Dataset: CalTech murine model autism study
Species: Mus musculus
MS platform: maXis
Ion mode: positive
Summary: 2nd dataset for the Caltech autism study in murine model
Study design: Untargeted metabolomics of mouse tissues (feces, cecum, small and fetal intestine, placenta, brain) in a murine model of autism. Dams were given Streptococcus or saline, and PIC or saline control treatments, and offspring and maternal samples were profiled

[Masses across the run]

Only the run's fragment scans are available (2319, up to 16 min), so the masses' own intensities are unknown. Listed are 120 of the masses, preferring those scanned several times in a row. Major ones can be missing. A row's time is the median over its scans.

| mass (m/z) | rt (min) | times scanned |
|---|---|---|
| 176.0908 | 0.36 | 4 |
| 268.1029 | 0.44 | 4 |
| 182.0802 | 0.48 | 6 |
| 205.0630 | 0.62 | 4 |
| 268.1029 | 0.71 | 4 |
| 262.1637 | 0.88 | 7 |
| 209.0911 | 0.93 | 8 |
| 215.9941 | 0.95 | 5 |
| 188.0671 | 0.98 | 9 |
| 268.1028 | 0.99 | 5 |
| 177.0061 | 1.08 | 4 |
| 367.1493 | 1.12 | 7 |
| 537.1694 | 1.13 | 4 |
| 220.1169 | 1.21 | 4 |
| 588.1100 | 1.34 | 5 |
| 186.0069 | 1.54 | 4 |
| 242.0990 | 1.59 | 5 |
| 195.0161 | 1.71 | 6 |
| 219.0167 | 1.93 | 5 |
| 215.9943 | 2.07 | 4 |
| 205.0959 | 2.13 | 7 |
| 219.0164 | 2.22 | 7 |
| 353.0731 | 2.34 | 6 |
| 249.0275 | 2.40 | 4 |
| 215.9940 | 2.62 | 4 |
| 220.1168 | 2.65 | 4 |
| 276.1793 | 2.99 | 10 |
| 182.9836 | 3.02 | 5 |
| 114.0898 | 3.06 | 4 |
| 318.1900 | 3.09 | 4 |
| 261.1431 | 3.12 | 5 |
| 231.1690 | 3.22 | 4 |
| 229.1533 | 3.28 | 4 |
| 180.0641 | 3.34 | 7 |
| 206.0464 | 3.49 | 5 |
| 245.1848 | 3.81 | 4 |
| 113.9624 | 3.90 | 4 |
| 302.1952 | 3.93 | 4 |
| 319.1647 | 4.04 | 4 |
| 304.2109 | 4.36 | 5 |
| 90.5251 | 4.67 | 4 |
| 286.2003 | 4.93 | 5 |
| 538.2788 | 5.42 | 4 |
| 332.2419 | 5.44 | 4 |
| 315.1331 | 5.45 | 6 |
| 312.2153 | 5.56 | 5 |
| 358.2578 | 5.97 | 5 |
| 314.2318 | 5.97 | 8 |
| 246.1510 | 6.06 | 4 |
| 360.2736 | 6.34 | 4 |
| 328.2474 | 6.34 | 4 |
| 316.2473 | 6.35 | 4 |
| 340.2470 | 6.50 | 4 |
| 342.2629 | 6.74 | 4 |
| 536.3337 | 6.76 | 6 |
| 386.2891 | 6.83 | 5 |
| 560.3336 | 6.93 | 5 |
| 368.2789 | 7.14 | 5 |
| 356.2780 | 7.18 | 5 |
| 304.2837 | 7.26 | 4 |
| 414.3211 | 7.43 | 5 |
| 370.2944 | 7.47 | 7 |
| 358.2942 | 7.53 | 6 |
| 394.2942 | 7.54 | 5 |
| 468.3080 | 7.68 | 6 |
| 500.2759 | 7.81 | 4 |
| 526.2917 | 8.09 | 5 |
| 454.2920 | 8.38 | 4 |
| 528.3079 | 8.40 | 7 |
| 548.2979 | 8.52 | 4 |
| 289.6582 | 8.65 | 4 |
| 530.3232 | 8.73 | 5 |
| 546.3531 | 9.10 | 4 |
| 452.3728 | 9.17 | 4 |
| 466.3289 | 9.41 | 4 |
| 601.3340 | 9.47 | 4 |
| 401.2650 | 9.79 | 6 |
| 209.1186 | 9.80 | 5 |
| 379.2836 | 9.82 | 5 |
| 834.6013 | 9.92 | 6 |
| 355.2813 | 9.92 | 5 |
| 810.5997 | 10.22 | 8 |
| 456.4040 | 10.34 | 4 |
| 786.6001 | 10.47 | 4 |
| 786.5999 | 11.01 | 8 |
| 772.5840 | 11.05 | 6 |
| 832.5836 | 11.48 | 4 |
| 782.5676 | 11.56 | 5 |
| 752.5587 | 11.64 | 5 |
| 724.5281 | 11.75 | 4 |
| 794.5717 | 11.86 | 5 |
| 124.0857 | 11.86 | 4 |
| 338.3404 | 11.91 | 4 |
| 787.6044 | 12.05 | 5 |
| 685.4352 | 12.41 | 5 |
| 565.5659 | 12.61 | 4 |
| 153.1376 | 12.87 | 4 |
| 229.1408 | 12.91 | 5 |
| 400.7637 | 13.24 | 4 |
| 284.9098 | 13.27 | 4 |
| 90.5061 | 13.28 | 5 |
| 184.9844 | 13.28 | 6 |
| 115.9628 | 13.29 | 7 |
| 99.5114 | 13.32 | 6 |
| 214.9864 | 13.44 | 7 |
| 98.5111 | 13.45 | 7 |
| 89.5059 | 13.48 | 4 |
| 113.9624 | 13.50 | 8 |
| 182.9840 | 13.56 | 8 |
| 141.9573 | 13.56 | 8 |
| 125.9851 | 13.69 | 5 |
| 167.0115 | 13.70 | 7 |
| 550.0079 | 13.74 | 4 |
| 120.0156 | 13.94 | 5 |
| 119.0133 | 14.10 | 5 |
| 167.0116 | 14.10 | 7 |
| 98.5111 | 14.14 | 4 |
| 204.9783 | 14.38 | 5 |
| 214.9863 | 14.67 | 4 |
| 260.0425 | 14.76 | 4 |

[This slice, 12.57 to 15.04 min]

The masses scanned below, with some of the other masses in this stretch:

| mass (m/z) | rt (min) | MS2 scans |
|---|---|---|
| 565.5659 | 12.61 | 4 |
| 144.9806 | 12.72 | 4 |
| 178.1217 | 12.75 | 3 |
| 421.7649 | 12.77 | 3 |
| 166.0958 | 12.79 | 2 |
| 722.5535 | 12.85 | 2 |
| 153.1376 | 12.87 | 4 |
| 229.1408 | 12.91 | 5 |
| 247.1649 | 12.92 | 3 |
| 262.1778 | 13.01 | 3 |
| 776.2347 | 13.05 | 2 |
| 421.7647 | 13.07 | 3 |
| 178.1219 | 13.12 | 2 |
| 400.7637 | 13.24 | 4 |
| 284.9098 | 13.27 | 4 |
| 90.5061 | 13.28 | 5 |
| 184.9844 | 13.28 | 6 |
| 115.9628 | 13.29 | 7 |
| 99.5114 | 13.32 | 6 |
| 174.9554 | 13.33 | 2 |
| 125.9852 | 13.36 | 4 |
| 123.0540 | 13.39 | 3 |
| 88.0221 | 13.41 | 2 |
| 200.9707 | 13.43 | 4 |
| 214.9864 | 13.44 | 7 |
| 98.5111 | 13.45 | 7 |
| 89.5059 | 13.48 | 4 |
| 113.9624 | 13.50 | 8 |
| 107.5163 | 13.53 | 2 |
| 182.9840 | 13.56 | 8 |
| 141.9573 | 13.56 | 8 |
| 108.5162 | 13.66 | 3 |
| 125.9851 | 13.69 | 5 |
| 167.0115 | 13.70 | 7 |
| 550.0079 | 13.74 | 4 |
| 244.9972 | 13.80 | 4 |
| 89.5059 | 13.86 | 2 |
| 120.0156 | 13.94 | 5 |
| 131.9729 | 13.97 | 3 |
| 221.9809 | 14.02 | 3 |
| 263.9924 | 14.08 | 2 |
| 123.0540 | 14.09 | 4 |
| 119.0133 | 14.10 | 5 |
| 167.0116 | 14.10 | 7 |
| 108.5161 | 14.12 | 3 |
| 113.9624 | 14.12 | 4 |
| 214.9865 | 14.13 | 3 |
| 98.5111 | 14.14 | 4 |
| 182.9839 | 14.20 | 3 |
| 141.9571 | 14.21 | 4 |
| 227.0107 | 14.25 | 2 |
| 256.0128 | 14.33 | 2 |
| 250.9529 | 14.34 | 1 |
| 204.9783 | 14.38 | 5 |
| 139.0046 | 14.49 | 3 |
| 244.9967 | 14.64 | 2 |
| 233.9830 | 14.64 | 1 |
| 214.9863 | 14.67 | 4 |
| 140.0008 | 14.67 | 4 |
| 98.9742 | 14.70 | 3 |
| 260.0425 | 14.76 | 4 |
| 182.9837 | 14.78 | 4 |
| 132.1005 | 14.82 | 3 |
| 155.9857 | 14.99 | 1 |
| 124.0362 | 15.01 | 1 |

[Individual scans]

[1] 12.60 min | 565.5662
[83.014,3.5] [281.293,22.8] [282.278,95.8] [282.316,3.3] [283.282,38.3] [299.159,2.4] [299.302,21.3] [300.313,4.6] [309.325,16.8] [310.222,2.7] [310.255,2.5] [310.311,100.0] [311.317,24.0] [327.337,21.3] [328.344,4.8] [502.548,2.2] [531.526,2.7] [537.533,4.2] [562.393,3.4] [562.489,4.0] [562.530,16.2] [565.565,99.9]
The ion is C36H73N2O2+. This scan alone may not settle the call.

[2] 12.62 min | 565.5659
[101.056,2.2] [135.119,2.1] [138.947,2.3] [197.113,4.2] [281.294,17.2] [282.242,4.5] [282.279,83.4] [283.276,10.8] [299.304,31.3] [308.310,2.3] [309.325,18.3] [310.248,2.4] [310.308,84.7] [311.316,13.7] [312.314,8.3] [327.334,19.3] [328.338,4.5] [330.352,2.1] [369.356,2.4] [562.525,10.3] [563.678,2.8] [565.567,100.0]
Formula candidates: C36H73N2O2+ 0.41.

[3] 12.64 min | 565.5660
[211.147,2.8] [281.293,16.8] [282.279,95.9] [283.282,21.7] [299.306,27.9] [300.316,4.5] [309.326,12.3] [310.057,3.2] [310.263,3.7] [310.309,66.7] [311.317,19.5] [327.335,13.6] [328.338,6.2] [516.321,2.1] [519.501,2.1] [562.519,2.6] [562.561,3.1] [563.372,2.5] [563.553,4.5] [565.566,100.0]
[M+H]+ of C36H72N2O2; a weak lead is N-[2-(hexadecanoylamino)ethyl]octadecanamide, CCCCCCCCCCCCCCCCCC(=O)NCCNC(=O)CCCCCCCCCCCCCCC or something close to it.
Peak formulas, by exact mass: m/z 281.293 C18H37N2+; m/z 282.279 C18H36NO+; m/z 310.309 C20H40NO+; m/z 327.335 C20H43N2O+; m/z 565.566 C36H73N2O2+ precursor

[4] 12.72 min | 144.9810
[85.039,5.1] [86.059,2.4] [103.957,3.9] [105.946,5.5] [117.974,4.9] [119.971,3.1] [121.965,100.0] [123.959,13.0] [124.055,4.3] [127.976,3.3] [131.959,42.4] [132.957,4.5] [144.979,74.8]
Reads as inorganic or metal-containing ion.

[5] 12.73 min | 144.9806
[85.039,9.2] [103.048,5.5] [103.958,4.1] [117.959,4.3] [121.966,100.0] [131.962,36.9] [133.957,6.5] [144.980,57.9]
Reads as inorganic or metal-containing ion.

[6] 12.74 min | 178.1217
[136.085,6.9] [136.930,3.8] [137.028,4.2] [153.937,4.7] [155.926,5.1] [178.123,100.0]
Tentative composition C11H16NO+.

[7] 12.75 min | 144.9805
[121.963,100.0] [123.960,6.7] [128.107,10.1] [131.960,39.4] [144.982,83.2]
Reads as inorganic or metal-containing ion.

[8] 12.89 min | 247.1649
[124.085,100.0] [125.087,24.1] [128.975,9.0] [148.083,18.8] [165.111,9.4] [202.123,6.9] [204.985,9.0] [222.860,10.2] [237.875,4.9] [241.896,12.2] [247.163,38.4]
Tentative composition C12H19N6+. This scan alone may not settle the call.
Peak formulas, by exact mass: m/z 124.085 C6H10N3+; m/z 247.163 C12H19N6+ precursor

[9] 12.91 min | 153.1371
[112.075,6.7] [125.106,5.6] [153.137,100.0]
Tentative composition C9H17N2+. This scan alone may not settle the call.

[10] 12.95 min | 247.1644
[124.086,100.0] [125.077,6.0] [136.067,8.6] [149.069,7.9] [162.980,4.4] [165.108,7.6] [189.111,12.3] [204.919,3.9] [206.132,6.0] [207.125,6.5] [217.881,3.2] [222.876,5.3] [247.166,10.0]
Tentative composition C12H19N6+. This scan alone may not settle the call.
Peak formulas, by exact mass: m/z 124.086 C6H10N3+; m/z 189.111 C10H13N4+ (C2H6N2 lost); m/z 247.166 C12H19N6+ precursor

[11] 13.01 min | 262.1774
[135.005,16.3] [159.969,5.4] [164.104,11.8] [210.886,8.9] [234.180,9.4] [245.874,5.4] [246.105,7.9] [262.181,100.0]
Tentative composition C16H24NO2+. This scan alone may not settle the call.

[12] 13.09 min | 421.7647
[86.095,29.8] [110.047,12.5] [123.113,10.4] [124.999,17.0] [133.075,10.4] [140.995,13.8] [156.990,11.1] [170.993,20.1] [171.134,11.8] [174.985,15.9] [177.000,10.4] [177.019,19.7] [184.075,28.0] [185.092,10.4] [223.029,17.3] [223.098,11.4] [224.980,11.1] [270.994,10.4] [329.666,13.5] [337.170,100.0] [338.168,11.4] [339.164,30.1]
Fragments with one fitting formula: 133.075 C8H9N2+, 86.095 C5H12N+.

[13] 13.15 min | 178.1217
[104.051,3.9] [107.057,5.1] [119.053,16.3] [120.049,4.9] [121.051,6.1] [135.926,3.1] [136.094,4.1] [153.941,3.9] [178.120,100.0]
Tentative composition C11H16NO+.

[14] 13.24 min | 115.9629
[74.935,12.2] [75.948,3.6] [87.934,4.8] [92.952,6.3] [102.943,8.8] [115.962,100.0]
Reads as inorganic or metal-containing ion. This scan alone may not settle the call.

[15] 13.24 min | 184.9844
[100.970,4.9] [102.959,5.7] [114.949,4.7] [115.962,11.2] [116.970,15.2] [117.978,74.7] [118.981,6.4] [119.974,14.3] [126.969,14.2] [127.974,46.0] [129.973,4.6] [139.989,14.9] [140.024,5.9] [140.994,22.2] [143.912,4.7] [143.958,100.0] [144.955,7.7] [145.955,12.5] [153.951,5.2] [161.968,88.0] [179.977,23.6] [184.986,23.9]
Reads as inorganic or metal-containing ion.

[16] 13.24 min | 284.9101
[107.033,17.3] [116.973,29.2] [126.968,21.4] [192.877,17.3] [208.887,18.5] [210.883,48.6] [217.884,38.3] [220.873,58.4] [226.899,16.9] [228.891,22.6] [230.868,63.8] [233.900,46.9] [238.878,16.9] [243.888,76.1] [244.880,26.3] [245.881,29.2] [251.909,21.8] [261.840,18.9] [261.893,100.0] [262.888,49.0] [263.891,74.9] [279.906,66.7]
Reads as inorganic or metal-containing ion.

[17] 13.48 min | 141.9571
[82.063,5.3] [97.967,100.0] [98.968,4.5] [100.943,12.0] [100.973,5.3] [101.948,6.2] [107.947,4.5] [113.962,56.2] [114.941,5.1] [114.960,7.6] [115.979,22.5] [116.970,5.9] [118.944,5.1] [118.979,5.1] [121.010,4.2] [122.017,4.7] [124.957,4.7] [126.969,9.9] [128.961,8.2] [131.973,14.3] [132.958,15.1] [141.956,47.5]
Reads as inorganic or metal-containing ion.

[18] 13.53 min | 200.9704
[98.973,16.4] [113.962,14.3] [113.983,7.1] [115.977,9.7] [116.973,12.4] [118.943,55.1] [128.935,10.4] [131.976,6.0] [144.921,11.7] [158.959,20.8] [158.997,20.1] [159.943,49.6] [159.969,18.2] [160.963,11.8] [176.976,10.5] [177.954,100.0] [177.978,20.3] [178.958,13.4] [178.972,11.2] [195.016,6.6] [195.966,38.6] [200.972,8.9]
Reads as inorganic or metal-containing ion.

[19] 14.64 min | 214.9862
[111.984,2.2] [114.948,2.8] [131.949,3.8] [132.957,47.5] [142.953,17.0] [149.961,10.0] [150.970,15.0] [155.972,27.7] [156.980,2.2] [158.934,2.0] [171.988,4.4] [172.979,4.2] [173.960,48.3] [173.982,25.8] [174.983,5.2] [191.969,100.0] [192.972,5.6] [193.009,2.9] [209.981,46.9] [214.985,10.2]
Reads as inorganic or metal-containing ion.

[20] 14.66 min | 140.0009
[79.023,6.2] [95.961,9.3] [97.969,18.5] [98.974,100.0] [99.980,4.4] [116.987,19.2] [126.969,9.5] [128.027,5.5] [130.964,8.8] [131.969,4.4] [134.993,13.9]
Reads as inorganic or metal-containing ion.

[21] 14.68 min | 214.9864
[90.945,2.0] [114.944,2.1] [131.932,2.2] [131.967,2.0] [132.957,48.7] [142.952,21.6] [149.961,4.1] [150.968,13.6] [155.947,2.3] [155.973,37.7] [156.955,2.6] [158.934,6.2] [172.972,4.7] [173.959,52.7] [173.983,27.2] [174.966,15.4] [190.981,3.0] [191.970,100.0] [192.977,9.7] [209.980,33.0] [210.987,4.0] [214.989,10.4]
Reads as inorganic or metal-containing ion.

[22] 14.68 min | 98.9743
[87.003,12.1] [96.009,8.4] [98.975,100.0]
Tentative composition H3O4S+. Possibly formed in the source.

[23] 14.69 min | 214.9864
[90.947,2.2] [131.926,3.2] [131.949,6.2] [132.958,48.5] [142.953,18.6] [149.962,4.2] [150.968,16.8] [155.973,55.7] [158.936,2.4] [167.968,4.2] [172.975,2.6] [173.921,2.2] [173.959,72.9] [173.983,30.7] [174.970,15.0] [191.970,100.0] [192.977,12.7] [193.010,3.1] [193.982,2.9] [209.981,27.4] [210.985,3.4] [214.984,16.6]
Reads as inorganic or metal-containing ion.

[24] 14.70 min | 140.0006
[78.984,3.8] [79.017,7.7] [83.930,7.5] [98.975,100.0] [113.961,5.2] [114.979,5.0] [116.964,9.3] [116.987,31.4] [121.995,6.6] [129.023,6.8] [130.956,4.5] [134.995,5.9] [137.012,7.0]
Reads as inorganic or metal-containing ion.

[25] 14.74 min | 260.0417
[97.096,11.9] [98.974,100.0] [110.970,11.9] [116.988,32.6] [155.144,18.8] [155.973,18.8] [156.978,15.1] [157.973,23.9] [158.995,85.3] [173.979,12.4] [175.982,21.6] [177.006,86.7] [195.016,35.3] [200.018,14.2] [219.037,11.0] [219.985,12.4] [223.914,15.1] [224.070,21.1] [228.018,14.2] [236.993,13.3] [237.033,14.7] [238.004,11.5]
Reads as calcium adduct ion (CaC8H14NO6+). This scan alone may not settle the call.

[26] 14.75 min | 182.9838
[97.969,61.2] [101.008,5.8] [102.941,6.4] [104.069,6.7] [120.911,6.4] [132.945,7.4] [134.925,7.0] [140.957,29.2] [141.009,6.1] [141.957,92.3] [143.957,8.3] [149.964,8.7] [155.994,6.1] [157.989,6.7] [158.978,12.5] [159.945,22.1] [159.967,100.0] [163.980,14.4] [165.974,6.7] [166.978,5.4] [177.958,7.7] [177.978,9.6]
Reads as inorganic or metal-containing ion. This scan alone may not settle the call.

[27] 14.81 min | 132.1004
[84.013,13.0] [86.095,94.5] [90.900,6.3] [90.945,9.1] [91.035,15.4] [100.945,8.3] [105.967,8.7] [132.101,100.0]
Mass differences fit CH2O2 to 86.095. Fragments with one fitting formula: 86.095 C5H12N+. Possible markers: 86.095 (leucine or isoleucine immonium).

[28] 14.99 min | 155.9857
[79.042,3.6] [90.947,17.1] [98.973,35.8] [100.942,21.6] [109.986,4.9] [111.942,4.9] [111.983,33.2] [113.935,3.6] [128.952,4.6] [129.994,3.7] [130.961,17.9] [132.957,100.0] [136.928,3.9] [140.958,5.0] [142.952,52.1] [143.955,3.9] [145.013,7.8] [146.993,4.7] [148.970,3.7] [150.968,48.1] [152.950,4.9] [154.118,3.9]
Reads as inorganic or metal-containing ion.

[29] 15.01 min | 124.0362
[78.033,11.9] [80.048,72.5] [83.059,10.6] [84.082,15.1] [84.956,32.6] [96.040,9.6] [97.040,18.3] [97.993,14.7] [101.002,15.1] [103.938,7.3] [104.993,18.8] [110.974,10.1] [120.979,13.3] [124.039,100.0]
Mass differences fit CO to 96.040.

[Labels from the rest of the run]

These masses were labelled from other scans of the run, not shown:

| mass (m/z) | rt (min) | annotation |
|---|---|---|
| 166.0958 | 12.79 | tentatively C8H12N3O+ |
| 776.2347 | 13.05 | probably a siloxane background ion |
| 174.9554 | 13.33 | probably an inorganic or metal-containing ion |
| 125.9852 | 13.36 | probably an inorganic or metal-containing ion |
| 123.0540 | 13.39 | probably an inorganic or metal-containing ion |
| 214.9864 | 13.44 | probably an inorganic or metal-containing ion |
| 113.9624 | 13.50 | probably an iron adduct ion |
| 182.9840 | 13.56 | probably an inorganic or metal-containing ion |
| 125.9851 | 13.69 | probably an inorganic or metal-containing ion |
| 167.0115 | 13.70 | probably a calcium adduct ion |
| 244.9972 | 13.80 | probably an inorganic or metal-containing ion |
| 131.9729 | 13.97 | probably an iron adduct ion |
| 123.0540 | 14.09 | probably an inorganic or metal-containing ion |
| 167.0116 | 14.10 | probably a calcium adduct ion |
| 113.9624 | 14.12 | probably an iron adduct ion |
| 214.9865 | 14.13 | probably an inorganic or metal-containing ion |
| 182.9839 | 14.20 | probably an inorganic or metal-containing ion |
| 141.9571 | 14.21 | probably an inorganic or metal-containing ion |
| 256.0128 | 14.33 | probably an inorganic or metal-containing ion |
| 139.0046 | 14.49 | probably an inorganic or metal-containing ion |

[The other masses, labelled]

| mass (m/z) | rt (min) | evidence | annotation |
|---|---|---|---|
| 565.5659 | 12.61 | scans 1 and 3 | tentatively N-[2-(hexadecanoylamino)ethyl]octadecanamide or an isomer, C36H72N2O2 [M+H]+, usually a lab contaminant |
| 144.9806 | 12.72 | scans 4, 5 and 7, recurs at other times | probably an inorganic or metal-containing ion (perhaps background, or a peak's tail) |
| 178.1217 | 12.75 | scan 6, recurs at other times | tentatively C11H16NO+ (perhaps background, or a peak's tail) |
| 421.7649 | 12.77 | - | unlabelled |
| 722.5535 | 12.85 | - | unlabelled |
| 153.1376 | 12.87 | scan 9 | tentatively C9H17N2+ |
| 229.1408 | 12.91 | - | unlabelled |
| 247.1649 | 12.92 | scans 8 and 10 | tentatively C12H19N6+ |
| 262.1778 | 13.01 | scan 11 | tentatively C16H24NO2+ |
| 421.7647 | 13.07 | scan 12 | unlabelled |
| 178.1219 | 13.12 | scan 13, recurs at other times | tentatively C11H16NO+ (perhaps background, or a peak's tail) |
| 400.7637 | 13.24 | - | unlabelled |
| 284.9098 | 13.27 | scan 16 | probably an inorganic or metal-containing ion |
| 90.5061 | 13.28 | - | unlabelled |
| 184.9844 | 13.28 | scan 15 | probably an inorganic or metal-containing ion |
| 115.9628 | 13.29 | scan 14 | probably an inorganic or metal-containing ion |
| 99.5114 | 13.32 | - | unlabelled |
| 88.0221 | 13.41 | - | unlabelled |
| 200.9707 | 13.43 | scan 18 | probably an inorganic or metal-containing ion |
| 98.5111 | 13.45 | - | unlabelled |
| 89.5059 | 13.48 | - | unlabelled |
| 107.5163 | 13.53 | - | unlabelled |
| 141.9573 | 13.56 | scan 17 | probably an inorganic or metal-containing ion |
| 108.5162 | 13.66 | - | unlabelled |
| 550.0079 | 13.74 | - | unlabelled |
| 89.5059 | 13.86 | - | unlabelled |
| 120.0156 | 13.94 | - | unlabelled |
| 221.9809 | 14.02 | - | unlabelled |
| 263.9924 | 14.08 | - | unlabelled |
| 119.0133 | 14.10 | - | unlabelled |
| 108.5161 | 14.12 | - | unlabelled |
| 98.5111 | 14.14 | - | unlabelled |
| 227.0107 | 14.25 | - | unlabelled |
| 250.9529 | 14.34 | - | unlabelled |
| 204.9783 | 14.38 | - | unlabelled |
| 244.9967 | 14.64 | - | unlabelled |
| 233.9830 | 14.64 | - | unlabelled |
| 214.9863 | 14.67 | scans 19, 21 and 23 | probably an inorganic or metal-containing ion |
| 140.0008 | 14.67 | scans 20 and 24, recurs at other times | probably an inorganic or metal-containing ion (perhaps background, or a peak's tail) |
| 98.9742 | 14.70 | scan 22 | tentatively H3O4S+ |
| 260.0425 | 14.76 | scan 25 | probably a calcium adduct ion |
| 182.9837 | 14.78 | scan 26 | probably an inorganic or metal-containing ion |
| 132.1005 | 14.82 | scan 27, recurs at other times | unlabelled (perhaps background, or a peak's tail) |
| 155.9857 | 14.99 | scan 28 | probably an inorganic or metal-containing ion |
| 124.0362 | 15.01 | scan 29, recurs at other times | unlabelled (perhaps background, or a peak's tail) |